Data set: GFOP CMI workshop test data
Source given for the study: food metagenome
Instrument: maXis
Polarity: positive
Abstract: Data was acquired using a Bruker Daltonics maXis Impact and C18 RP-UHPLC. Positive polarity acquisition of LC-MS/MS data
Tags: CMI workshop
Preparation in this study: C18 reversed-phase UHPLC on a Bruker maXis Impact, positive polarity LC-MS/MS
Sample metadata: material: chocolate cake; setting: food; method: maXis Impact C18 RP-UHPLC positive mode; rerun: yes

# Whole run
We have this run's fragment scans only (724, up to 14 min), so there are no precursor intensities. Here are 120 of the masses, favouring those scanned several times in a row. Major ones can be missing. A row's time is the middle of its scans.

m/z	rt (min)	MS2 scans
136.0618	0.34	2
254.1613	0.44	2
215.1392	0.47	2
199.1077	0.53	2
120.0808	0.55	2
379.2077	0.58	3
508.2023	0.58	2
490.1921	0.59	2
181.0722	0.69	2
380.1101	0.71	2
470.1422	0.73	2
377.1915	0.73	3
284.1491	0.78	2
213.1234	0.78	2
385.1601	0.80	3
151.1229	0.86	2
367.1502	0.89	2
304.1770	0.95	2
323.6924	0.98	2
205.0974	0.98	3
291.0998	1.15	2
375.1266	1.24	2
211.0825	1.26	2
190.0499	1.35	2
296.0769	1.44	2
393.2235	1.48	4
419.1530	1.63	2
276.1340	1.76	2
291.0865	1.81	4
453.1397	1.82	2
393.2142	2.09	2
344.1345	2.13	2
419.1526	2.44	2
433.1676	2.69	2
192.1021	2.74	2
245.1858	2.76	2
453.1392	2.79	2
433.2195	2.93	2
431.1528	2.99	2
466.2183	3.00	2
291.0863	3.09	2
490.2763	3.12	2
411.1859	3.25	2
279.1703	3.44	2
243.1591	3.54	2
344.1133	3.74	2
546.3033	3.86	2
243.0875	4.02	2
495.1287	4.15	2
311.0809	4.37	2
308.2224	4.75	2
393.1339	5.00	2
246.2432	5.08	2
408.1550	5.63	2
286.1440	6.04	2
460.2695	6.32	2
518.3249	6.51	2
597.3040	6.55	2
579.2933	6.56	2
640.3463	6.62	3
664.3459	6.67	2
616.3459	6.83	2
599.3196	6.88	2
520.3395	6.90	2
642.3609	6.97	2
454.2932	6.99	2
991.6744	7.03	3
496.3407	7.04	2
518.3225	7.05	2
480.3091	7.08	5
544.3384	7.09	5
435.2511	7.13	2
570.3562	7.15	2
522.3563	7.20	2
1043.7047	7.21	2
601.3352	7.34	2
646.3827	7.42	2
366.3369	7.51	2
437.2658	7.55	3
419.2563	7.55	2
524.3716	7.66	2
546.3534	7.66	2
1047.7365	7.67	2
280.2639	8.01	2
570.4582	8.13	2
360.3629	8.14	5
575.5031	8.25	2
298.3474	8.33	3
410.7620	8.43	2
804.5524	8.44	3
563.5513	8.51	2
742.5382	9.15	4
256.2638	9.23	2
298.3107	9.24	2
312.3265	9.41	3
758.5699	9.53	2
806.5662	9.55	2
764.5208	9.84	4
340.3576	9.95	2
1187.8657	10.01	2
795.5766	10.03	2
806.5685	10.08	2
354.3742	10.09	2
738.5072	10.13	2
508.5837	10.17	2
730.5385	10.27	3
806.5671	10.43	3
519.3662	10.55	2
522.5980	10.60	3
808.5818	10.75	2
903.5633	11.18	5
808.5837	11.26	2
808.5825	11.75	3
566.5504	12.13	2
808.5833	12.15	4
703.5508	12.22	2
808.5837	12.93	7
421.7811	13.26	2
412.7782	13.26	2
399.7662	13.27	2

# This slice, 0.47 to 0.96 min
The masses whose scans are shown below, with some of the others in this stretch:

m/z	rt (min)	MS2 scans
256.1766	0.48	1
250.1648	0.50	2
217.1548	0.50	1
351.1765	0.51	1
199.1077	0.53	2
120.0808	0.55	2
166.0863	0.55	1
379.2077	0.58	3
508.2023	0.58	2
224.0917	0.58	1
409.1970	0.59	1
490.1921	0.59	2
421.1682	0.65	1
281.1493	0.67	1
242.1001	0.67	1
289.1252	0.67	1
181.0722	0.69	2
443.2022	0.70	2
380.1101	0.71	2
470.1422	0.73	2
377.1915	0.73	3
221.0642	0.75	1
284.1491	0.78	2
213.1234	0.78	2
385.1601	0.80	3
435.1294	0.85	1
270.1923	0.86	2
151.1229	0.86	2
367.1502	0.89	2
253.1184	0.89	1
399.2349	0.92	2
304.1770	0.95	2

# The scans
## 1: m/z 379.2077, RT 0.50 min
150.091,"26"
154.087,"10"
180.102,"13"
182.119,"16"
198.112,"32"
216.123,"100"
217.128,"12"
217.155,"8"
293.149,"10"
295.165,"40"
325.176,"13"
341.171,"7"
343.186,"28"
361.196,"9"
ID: Ion C16H31N2O8+, likely [M+H]+ of C16H30N2O8; structure open. Likely class: Carboxylic acids and derivatives.
Candidates for C16H30N2O8 [M+H]+, with the chance of each: CC(C)C(NC(=O)C(NCC(=O)C(O)C(O)C(O)CO)C(C)C)C(=O)O (in silico) 10%; CC(C)C(NC(=O)C(NCC1(O)OCC(O)C(O)C1O)C(C)C)C(=O)O (in silico) 4%; something else 86%
Peak assignments: 150.091: C9H12NO+; 154.087: C8H12NO2+; 180.102: C10H14NO2+; 182.119: C10H16NO2+; 198.112: C10H16NO3+; 216.123: C10H18NO4+; 217.155: C10H21N2O3+; 293.149: C15H21N2O4+; 295.165: C15H23N2O4+; 325.176: C16H25N2O5+; 343.186: C16H27N2O6+

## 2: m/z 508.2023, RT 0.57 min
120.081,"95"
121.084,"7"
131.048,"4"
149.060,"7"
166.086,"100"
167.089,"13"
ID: Best ion formula, uncertain: C21H34NO13+. Another ion of the same compound would help confirm this.
Peak assignments: 120.081: C8H10N+; 149.060: C9H9O2+; 166.086: C9H12NO2+

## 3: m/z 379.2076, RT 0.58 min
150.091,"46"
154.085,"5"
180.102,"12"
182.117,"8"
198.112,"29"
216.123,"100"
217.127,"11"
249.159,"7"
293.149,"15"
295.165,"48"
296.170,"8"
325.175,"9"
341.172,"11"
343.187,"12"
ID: Ion C16H31N2O8+, likely [M+H]+ of C16H30N2O8; structure open. Likely class: Carboxylic acids and derivatives.
Candidates for C16H30N2O8 [M+H]+, with the chance of each: CC(C)C(NC(=O)C(NCC(=O)C(O)C(O)C(O)CO)C(C)C)C(=O)O (in silico) 10%; CC(C)C(NC(=O)C(NCC1(O)OCC(O)C(O)C1O)C(C)C)C(=O)O (in silico) 4%; something else 86%
Peak assignments: 150.091: C9H12NO+; 180.102: C10H14NO2+; 182.117: C10H16NO2+; 198.112: C10H16NO3+; 216.123: C10H18NO4+; 293.149: C15H21N2O4+; 295.165: C15H23N2O4+; 325.175: C16H25N2O5+; 343.187: C16H27N2O6+

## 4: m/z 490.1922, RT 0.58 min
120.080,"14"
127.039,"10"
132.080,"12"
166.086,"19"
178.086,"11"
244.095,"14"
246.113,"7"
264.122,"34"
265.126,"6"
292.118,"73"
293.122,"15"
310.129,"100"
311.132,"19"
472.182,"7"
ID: Ion C21H32NO12+, likely [M+H]+ of C21H31NO12; structure open. Likely class: Carboxylic acids and derivatives.
Candidates for C21H31NO12 [M+H]+, with the chance of each: O=C(O)C(Cc1ccccc1)NCC1(O)OCC(O)C(OC2OC(CO)C(O)C(O)C2O)C1O 24%; O=C(O)C(Cc1ccccc1)NCC1(O)OC(CO)C(OC2OC(CO)C(O)C(O)C2O)C1O (in silico) 6%; something else 70%
Peak assignments: 120.080: C8H10N+; 127.039: C6H7O3+; 132.080: C9H10N+; 166.086: C9H12NO2+; 178.086: C10H12NO2+; 244.095: C11H16O6+•; 246.113: C14H16NO3+; 292.118: C15H18NO5+; 310.129: C15H20NO6+; 472.182: C21H30NO11+

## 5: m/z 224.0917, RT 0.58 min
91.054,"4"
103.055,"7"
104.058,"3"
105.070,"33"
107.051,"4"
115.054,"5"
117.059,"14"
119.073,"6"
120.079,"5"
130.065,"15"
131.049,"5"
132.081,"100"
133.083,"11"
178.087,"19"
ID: [M+H]+ of C11H13NO4; best candidate, uncertain: 2-(carboxymethylamino)-3-phenylpropanoic acid, O=C(O)CNC(Cc1ccccc1)C(=O)O. Likely class: Carboxylic acids and derivatives.
Candidates for C11H13NO4 [M+H]+, with the chance of each: 2-(carboxymethylamino)-3-phenylpropanoic acid, O=C(O)CNC(Cc1ccccc1)C(=O)O 60%; something else 40%
Peak assignments: 91.054: C7H7+; 103.055: C8H7+; 105.070: C8H9+; 115.054: C9H7+; 130.065: C9H8N+; 131.049: C9H7O+; 132.081: C9H10N+; 178.087: C10H12NO2+

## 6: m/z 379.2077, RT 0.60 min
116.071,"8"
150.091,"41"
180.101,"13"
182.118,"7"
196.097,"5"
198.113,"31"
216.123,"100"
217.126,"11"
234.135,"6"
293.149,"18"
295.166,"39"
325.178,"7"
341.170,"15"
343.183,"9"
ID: Ion C16H31N2O8+, likely [M+H]+ of C16H30N2O8; structure open. Likely class: Carboxylic acids and derivatives.
Candidates for C16H30N2O8 [M+H]+, with the chance of each: CC(C)C(NC(=O)C(NCC(=O)C(O)C(O)C(O)CO)C(C)C)C(=O)O (in silico) 10%; CC(C)C(NC(=O)C(NCC1(O)OCC(O)C(O)C1O)C(C)C)C(=O)O (in silico) 4%; something else 86%
Peak assignments: 116.071: C5H10NO2+; 150.091: C9H12NO+; 180.101: C10H14NO2+; 182.118: C10H16NO2+; 196.097: C10H14NO3+; 198.113: C10H16NO3+; 216.123: C10H18NO4+; 234.135: C10H20NO5+; 293.149: C15H21N2O4+; 295.166: C15H23N2O4+

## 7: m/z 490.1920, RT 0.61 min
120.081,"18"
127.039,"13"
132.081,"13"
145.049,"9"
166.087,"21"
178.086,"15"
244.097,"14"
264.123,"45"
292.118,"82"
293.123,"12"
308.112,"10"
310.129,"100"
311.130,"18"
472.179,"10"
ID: Ion C21H32NO12+, likely [M+H]+ of C21H31NO12; structure open. Likely class: Carboxylic acids and derivatives.
Candidates for C21H31NO12 [M+H]+, with the chance of each: O=C(O)C(Cc1ccccc1)NCC1(O)OCC(O)C(OC2OC(CO)C(O)C(O)C2O)C1O 24%; O=C(O)C(Cc1ccccc1)NCC1(O)OC(CO)C(OC2OC(CO)C(O)C(O)C2O)C1O (in silico) 6%; something else 70%
Peak assignments: 120.081: C8H10N+; 127.039: C6H7O3+; 132.081: C9H10N+; 145.049: C6H9O4+; 166.087: C9H12NO2+; 178.086: C10H12NO2+; 244.097: C14H14NO3+; 264.123: C14H18NO4+; 292.118: C15H18NO5+; 308.112: C15H18NO6+; 310.129: C15H20NO6+

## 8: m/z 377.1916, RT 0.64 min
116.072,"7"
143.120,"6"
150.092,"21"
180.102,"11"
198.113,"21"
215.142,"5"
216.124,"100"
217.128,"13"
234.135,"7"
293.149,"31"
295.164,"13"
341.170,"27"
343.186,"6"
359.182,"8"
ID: Ion C16H29N2O8+, likely [M+H]+ of C16H28N2O8; structure open. Likely class: Carboxylic acids and derivatives.
Candidates for C16H28N2O8 [M+H]+, with the chance of each: CC(C)C(NCC(=O)C(O)C(O)C(O)CO)C(=O)N1CCCC1C(=O)O (in silico) 14%; something else 86%
Peak assignments: 150.092: C9H12NO+; 180.102: C10H14NO2+; 198.113: C10H16NO3+; 216.124: C10H18NO4+; 293.149: C15H21N2O4+; 341.170: C16H25N2O6+; 359.182: C16H27N2O7+

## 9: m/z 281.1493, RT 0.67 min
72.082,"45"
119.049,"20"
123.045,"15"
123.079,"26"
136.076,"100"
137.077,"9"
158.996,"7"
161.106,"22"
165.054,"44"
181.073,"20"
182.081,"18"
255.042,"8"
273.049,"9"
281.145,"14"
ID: [M+H]+ of C14H20N2O4; probably Tyrosyl-Valine, CC(C)C(NC(=O)C(N)Cc1ccc(O)cc1)C(=O)O or a near isomer. Likely class: Carboxylic acids and derivatives. This scan alone may not settle the call.
Peak assignments: 119.049: C8H7O+; 123.045: C7H7O2+; 136.076: C8H10NO+; 165.054: C9H9O3+; 181.073: C9H11NO3+•; 182.081: C9H12NO3+

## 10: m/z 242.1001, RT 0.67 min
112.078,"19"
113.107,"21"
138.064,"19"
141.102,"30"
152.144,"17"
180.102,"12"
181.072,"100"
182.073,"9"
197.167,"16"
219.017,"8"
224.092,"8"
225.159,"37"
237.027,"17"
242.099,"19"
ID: Composition C9H17NNaO5+; not identified further. Another ion of the same compound would help confirm this. Some main peaks are unassigned, so the spectrum may be mixed.

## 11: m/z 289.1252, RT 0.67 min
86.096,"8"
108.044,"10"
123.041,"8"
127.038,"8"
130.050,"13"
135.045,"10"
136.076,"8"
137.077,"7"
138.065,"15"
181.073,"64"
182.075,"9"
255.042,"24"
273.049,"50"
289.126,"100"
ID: By mass alone: 108.044 C6H6NO+. Formula: undetermined. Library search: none.

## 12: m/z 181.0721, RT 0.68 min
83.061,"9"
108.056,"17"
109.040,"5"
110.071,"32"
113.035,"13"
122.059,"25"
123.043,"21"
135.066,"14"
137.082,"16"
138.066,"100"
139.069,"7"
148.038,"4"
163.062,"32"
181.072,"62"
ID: Neutral formula C7H8N4O2 ([M+H]+); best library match Theobromine, SMILES Cn1cnc2c1c(=O)[nH]c(=O)n2C. Isomers are not excluded. Compound class: Imidazopyrimidines.
Peak assignments: 83.061: C4H7N2+; 108.056: C5H6N3+; 109.040: C5H5N2O+; 110.071: C5H8N3+; 113.035: C4H5N2O2+; 122.059: C5H6N4+•; 123.043: C5H5N3O+•; 135.066: C6H7N4+; 137.082: C6H9N4+; 138.066: C6H8N3O+; 163.062: C7H7N4O+; 181.072: C7H9N4O2+ (precursor)

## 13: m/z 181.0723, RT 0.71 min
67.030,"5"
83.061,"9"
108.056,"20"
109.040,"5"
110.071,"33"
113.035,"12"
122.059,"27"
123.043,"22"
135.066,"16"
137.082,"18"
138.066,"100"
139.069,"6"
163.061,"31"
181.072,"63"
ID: [M+H]+, C7H8N4O2, Cn1cnc2c1c(=O)[nH]c(=O)n2C, Theobromine [level 2]. Compound class: Organoheterocyclic compounds > Imidazopyrimidines.
Peak assignments: 67.030: C3H3N2+; 83.061: C4H7N2+; 108.056: C5H6N3+; 109.040: C5H5N2O+; 110.071: C5H8N3+; 113.035: C4H5N2O2+; 122.059: C5H6N4+•; 123.043: C5H5N3O+•; 135.066: C6H7N4+; 137.082: C6H9N4+; 138.066: C6H8N3O+; 163.061: C7H7N4O+; 181.072: C7H9N4O2+ (precursor)

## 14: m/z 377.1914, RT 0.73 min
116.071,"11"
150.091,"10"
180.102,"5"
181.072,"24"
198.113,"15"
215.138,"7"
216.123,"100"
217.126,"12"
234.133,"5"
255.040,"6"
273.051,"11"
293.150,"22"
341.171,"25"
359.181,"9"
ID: Ion C16H29N2O8+, likely [M+H]+ of C16H28N2O8; structure open. Likely class: Carboxylic acids and derivatives.
Candidates for C16H28N2O8 [M+H]+, with the chance of each: CC(C)C(NCC(=O)C(O)C(O)C(O)CO)C(=O)N1CCCC1C(=O)O (in silico) 14%; something else 86%
Peak assignments: 116.071: C5H10NO2+; 150.091: C9H12NO+; 180.102: C10H14NO2+; 198.113: C10H16NO3+; 216.123: C10H18NO4+; 234.133: C10H20NO5+; 293.150: C15H21N2O4+; 341.171: C16H25N2O6+; 359.181: C16H27N2O7+

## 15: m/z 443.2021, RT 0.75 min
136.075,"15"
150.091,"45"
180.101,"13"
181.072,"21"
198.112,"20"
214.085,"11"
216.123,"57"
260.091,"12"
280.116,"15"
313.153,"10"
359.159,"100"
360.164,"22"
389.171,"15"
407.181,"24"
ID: Ion C20H31N2O9+, likely [M+H]+ of C20H30N2O9; structure open.
Candidates for C20H30N2O9 [M+H]+, with the chance of each: CC(C)C(NCC1(O)OCC(O)C(O)C1O)C(=O)NC(Cc1ccc(O)cc1)C(=O)O 18%; CC(C)C(NCC(=O)C(O)C(O)C(O)CO)C(=O)NC(Cc1ccc(O)cc1)C(=O)O (in silico) 10%; something else 72%
Peak assignments: 136.075: C8H10NO+; 150.091: C9H12NO+; 198.112: C10H16NO3+; 216.123: C10H18NO4+; 313.153: C15H23NO6+•; 359.159: C16H25NO8+•; 389.171: C20H25N2O6+; 407.181: C20H27N2O7+

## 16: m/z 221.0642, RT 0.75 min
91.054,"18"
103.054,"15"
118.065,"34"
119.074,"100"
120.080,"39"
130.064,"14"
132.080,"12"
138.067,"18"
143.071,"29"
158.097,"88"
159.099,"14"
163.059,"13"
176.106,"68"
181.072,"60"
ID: By mass alone: 103.054 C8H7+, 91.054 C7H7+. Possible markers: 91.054 (benzyl or tropylium). Formula: undetermined. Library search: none.

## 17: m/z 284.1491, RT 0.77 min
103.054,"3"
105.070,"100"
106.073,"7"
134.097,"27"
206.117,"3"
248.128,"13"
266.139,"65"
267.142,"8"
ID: Ion C14H22NO5+, likely [M+H]+ of C14H21NO5; structure open.
Candidates for C14H21NO5 [M+H]+, with the chance of each: 3,4,5,6-tetrahydroxy-2-(2-phenylethylamino)hexanal, O=CC(NCCc1ccccc1)C(O)C(O)C(O)CO 14%; OCC1OC(O)(CNCCc2ccccc2)C(O)C1O (in silico) 5%; OC1COC(O)(CNCCc2ccccc2)C(O)C1O (in silico) 5%; OCC1(O)OC(CNCCc2ccccc2)C(O)C1O 3%; something else 73%
Peak assignments: 105.070: C8H9+; 134.097: C9H12N+; 248.128: C14H18NO3+; 266.139: C14H20NO4+

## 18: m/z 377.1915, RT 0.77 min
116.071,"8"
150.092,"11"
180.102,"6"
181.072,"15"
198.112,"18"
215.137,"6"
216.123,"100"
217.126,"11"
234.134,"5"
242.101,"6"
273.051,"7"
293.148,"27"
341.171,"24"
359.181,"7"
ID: Ion C16H29N2O8+, likely [M+H]+ of C16H28N2O8; structure open. Likely class: Carboxylic acids and derivatives.
Candidates for C16H28N2O8 [M+H]+, with the chance of each: CC(C)C(NCC(=O)C(O)C(O)C(O)CO)C(=O)N1CCCC1C(=O)O (in silico) 14%; something else 86%
Peak assignments: 116.071: C5H10NO2+; 150.092: C9H12NO+; 180.102: C10H14NO2+; 181.072: C6H13O6+; 198.112: C10H16NO3+; 216.123: C10H18NO4+; 234.134: C10H20NO5+; 341.171: C16H25N2O6+; 359.181: C16H27N2O7+

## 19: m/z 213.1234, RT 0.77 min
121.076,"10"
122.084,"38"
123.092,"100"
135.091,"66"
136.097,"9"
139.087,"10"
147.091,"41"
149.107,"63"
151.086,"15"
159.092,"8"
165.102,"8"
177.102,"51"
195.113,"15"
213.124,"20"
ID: Ion C10H17N2O3+, likely [M+H]+ of C10H16N2O3; structure open. Likely class: Diazines.
Candidates for C10H16N2O3 [M+H]+, with the chance of each: 4-(5,6-dimethylpyrazin-2-yl)butane-1,2,3-triol, Cc1ncc(CC(O)C(O)CO)nc1C 13%; Cc1cnc(C)c(CC(O)C(O)CO)n1 (in silico) 6%; Cc1cnc(CC(O)C(O)CO)c(C)n1 (in silico) 3%; something else 78%
Peak assignments: 121.076: C7H9N2+; 122.084: C7H10N2+•; 123.092: C7H11N2+; 135.091: C8H11N2+; 139.087: C7H11N2O+; 147.091: C9H11N2+; 149.107: C9H13N2+; 151.086: C8H11N2O+; 159.092: C10H11N2+; 165.102: C9H13N2O+; 177.102: C10H13N2O+; 195.113: C10H15N2O2+; 213.124: C10H17N2O3+ (precursor)

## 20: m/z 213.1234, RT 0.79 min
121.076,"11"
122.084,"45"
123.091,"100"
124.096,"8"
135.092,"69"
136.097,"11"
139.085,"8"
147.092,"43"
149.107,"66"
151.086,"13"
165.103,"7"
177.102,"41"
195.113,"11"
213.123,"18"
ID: Ion C10H17N2O3+, likely [M+H]+ of C10H16N2O3; structure open. Likely class: Diazines.
Candidates for C10H16N2O3 [M+H]+, with the chance of each: 4-(5,6-dimethylpyrazin-2-yl)butane-1,2,3-triol, Cc1ncc(CC(O)C(O)CO)nc1C 13%; Cc1cnc(C)c(CC(O)C(O)CO)n1 (in silico) 6%; Cc1cnc(CC(O)C(O)CO)c(C)n1 (in silico) 3%; something else 78%
Peak assignments: 121.076: C7H9N2+; 122.084: C7H10N2+•; 123.091: C7H11N2+; 135.092: C8H11N2+; 147.092: C9H11N2+; 149.107: C9H13N2+; 151.086: C8H11N2O+; 165.103: C9H13N2O+; 177.102: C10H13N2O+; 195.113: C10H15N2O2+; 213.123: C10H17N2O3+ (precursor)

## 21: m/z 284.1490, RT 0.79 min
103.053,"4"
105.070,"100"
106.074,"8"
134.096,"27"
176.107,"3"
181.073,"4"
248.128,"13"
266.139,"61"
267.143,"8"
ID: Ion C14H22NO5+, likely [M+H]+ of C14H21NO5; structure open.
Candidates for C14H21NO5 [M+H]+, with the chance of each: 3,4,5,6-tetrahydroxy-2-(2-phenylethylamino)hexanal, O=CC(NCCc1ccccc1)C(O)C(O)C(O)CO 14%; OCC1OC(O)(CNCCc2ccccc2)C(O)C1O (in silico) 5%; OC1COC(O)(CNCCc2ccccc2)C(O)C1O (in silico) 5%; OCC1(O)OC(CNCCc2ccccc2)C(O)C1O 3%; something else 73%
Peak assignments: 105.070: C8H9+; 134.096: C9H12N+; 248.128: C14H18NO3+; 266.139: C14H20NO4+

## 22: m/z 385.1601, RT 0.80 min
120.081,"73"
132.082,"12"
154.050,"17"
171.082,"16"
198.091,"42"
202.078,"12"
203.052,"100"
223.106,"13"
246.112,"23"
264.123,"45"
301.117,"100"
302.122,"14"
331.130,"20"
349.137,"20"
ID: Ion C17H25N2O8+, likely [M+H]+ of C17H24N2O8; structure open. Likely class: Carboxylic acids and derivatives.
Candidates for C17H24N2O8 [M+H]+, with the chance of each: O=C(O)CNC(=O)C(Cc1ccccc1)NCC(=O)C(O)C(O)C(O)CO (in silico) 9%; O=C(O)CNC(=O)C(Cc1ccccc1)NCC1(O)OC(CO)C(O)C1O (in silico) 6%; something else 85%
Peak assignments: 120.081: C8H10N+; 154.050: C7H8NO3+; 171.082: C12H11O+; 198.091: C13H12NO+; 202.078: C16H10+•; 203.052: C3H11N2O8+; 246.112: C14H16NO3+; 264.123: C14H18NO4+; 301.117: C13H19NO7+•; 331.130: C17H19N2O5+

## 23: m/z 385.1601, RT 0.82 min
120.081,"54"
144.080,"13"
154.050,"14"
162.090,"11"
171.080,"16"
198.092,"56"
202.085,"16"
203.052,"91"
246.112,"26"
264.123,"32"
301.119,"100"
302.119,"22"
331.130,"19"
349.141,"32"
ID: Ion C17H25N2O8+, likely [M+H]+ of C17H24N2O8; structure open. Likely class: Carboxylic acids and derivatives.
Candidates for C17H24N2O8 [M+H]+, with the chance of each: O=C(O)CNC(=O)C(Cc1ccccc1)NCC(=O)C(O)C(O)C(O)CO (in silico) 9%; O=C(O)CNC(=O)C(Cc1ccccc1)NCC1(O)OC(CO)C(O)C1O (in silico) 6%; something else 85%
Peak assignments: 120.081: C8H10N+; 154.050: C7H8NO3+; 171.080: C12H11O+; 198.092: C13H12NO+; 203.052: C3H11N2O8+; 246.112: C14H16NO3+; 264.123: C14H18NO4+; 301.119: C16H17N2O4+; 331.130: C17H19N2O5+; 349.141: C17H21N2O6+

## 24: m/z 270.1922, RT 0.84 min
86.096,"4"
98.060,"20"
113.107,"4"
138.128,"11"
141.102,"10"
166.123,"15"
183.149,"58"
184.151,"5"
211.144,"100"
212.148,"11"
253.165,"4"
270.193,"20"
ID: Ion C12H24N5O2+, likely [M+H]+ of C12H23N5O2; structure open. Likely class: Carboxylic acids and derivatives.
Candidates for C12H23N5O2 [M+H]+, with the chance of each: cyclo(L-Leu-Arg), CC(C)CC1NC(=O)C(CCCNC(=N)N)NC1=O 44%; CCC(C)C1NC(=O)C(CCCNC(=N)N)NC1=O (in silico) 7%; something else 49%
Peak assignments: 98.060: C5H8NO+; 138.128: C9H16N+; 141.102: C7H13N2O+; 166.123: C10H16NO+; 183.149: C10H19N2O+; 211.144: C11H19N2O2+; 270.193: C12H24N5O2+ (precursor)

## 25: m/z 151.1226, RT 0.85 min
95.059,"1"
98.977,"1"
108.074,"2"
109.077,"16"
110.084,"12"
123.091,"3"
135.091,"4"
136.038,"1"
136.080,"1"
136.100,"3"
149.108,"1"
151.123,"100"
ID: Composition C9H15N2+; not identified further.
Peak assignments: 109.077: C6H9N2+; 123.091: C7H11N2+; 135.091: C8H11N2+; 136.100: C8H12N2+•; 151.123: C9H15N2+ (precursor)

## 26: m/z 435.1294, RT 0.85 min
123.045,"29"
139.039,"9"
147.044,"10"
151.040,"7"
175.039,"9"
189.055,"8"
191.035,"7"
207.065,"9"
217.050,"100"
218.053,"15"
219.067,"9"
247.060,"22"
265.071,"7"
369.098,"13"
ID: Ion C21H23O10+, likely [M+H]+ of C21H22O10; structure open.
Peak assignments: 123.045: C7H7O2+; 139.039: C7H7O3+; 147.044: C9H7O2+; 151.040: C8H7O3+; 175.039: C10H7O3+; 189.055: C11H9O3+; 207.065: C11H11O4+; 217.050: C12H9O4+; 247.060: C13H11O5+; 265.071: C13H13O6+; 369.098: C20H17O7+

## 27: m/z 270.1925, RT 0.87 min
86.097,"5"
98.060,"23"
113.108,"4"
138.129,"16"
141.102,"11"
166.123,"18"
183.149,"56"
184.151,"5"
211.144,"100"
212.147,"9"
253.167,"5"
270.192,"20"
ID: Ion C12H24N5O2+, likely [M+H]+ of C12H23N5O2; structure open. Likely class: Carboxylic acids and derivatives.
Candidates for C12H23N5O2 [M+H]+, with the chance of each: cyclo(L-Leu-Arg), CC(C)CC1NC(=O)C(CCCNC(=N)N)NC1=O 44%; CCC(C)C1NC(=O)C(CCCNC(=N)N)NC1=O (in silico) 7%; something else 49%
Peak assignments: 86.097: C5H12N+; 98.060: C5H8NO+; 138.129: C9H16N+; 141.102: C7H13N2O+; 166.123: C10H16NO+; 183.149: C10H19N2O+; 211.144: C11H19N2O2+; 253.167: C12H21N4O2+; 270.192: C12H24N5O2+ (precursor)

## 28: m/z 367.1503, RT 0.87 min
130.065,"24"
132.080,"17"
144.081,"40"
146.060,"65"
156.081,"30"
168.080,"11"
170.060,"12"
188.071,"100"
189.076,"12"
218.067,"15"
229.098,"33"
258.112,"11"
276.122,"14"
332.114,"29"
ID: [M+H]+, C17H22N2O7, NC(Cc1cn(C2OC(CO)C(O)C(O)C2O)c2ccccc12)C(=O)O, 1-beta-D-Glucopyranosyl-L-tryptophan [level 2]. Compound class: Nucleosides, nucleotides, and analogues / Nucleoside and nucleotide analogues.
Peak assignments: 130.065: C9H8N+ indolylmethyl (quinolinium); 132.080: C9H10N+; 144.081: C10H10N+; 146.060: C9H8NO+; 156.081: C11H10N+; 168.080: C12H10N+; 170.060: C11H8NO+; 188.071: C11H10NO2+; 229.098: C13H13N2O2+; 258.112: C15H16NO3+; 276.122: C15H18NO4+; 332.114: C17H18NO6+

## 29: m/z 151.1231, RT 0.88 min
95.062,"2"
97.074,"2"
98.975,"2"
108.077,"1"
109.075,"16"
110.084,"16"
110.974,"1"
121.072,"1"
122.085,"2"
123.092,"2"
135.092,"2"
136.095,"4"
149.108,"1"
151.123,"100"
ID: Best ion formula, uncertain: C9H15N2+. The call may need more than this one scan.
Peak assignments: 109.075: C6H9N2+; 122.085: C7H10N2+•; 123.092: C7H11N2+; 135.092: C8H11N2+; 151.123: C9H15N2+ (precursor)

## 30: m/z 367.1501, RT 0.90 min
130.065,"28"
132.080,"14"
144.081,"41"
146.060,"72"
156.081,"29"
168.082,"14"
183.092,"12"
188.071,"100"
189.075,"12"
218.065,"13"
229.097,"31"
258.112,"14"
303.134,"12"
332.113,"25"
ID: [M+H]+ of 1-beta-D-Glucopyranosyl-L-tryptophan (C17H22N2O7); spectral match. NC(Cc1cn(C2OC(CO)C(O)C(O)C2O)c2ccccc12)C(=O)O. (Nucleosides, nucleotides, and analogues > Nucleoside and nucleotide analogues).
Peak assignments: 130.065: C9H8N+ indolylmethyl (quinolinium); 132.080: C9H10N+; 144.081: C10H10N+; 146.060: C9H8NO+; 156.081: C11H10N+; 168.082: C12H10N+; 183.092: C12H11N2+; 188.071: C11H10NO2+; 218.065: C8H12NO6+; 229.097: C13H13N2O2+; 258.112: C15H16NO3+; 303.134: C16H19N2O4+; 332.113: C17H18NO6+

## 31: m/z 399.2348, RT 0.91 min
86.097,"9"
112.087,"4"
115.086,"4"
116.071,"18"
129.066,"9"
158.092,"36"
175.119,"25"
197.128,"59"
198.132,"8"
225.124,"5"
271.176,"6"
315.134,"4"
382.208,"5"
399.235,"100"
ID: Ion C17H31N6O5+, likely [M+H]+ of C17H30N6O5; structure open. Likely class: Polypeptides.
Candidates for C17H30N6O5 [M+H]+, with the chance of each: CC(C)CC(NC(=O)C1CCC(=O)N1)C(=O)NC(CCCN=C(N)N)C(=O)O 45%; Pyroglutamylisoleucylarginine, CCC(C)C(NC(=O)C1CCC(=O)N1)C(=O)NC(CCCN=C(N)N)C(=O)O 12%; something else 43%
Peak assignments: 86.097: C5H12N+; 112.087: C5H10N3+; 115.086: C5H11N2O+; 116.071: C5H10NO2+; 129.066: C5H9N2O2+; 158.092: C6H12N3O2+; 175.119: C6H15N4O2+; 197.128: C10H17N2O2+; 225.124: C11H17N2O3+; 271.176: C12H23N4O3+; 382.208: C17H28N5O5+; 399.235: C17H31N6O5+ (precursor)

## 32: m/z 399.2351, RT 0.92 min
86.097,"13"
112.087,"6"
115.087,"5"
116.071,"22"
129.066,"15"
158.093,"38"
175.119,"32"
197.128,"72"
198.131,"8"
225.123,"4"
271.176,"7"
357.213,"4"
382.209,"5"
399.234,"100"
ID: Ion C17H31N6O5+, likely [M+H]+ of C17H30N6O5; structure open. Likely class: Polypeptides.
Candidates for C17H30N6O5 [M+H]+, with the chance of each: CC(C)CC(NC(=O)C1CCC(=O)N1)C(=O)NC(CCCN=C(N)N)C(=O)O 45%; Pyroglutamylisoleucylarginine, CCC(C)C(NC(=O)C1CCC(=O)N1)C(=O)NC(CCCN=C(N)N)C(=O)O 12%; something else 43%
Peak assignments: 86.097: C5H12N+; 112.087: C5H10N3+; 115.087: C5H11N2O+; 116.071: C5H10NO2+; 129.066: C5H9N2O2+; 158.093: C6H12N3O2+; 175.119: C6H15N4O2+; 197.128: C10H17N2O2+; 225.123: C11H17N2O3+; 271.176: C12H23N4O3+; 357.213: C16H29N4O5+; 382.209: C17H28N5O5+; 399.234: C17H31N6O5+ (precursor)

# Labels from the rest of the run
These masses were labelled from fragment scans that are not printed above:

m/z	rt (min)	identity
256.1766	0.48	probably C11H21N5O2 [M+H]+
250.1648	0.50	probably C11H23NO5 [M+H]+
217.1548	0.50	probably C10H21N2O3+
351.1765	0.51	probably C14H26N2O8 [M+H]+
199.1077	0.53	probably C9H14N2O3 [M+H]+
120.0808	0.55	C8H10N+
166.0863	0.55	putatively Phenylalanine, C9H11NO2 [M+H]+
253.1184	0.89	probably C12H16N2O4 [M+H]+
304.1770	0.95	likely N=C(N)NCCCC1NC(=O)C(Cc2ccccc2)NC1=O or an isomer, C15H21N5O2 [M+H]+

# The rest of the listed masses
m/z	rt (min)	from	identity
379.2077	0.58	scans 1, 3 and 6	probably C16H30N2O8 [M+H]+
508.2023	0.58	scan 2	tentatively C21H34NO13+
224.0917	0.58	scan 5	tentatively 2-(carboxymethylamino)-3-phenylpropanoic acid, C11H13NO4 [M+H]+
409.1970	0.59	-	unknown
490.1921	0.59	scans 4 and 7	probably C21H31NO12 [M+H]+
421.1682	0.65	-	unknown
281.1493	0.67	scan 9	likely Tyrosyl-Valine or an isomer, C14H20N2O4 [M+H]+
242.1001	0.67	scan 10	probably C9H17NNaO5+ (the spectrum may be mixed)
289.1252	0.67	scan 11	unknown
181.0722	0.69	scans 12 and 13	putatively Theobromine, C7H8N4O2 [M+H]+
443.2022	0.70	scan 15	probably C20H30N2O9 [M+H]+
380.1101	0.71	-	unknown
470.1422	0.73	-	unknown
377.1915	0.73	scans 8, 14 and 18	probably C16H28N2O8 [M+H]+
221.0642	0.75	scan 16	unknown
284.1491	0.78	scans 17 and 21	probably C14H21NO5 [M+H]+
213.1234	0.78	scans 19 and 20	probably C10H16N2O3 [M+H]+
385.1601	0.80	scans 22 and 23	probably C17H24N2O8 [M+H]+
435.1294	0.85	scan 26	probably C21H22O10 [M+H]+
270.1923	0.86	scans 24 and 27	probably C12H23N5O2 [M+H]+
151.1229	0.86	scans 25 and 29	C9H15N2+
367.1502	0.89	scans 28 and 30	putatively 1-beta-D-Glucopyranosyl-L-tryptophan, C17H22N2O7 [M+H]+
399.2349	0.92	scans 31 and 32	probably C17H30N6O5 [M+H]+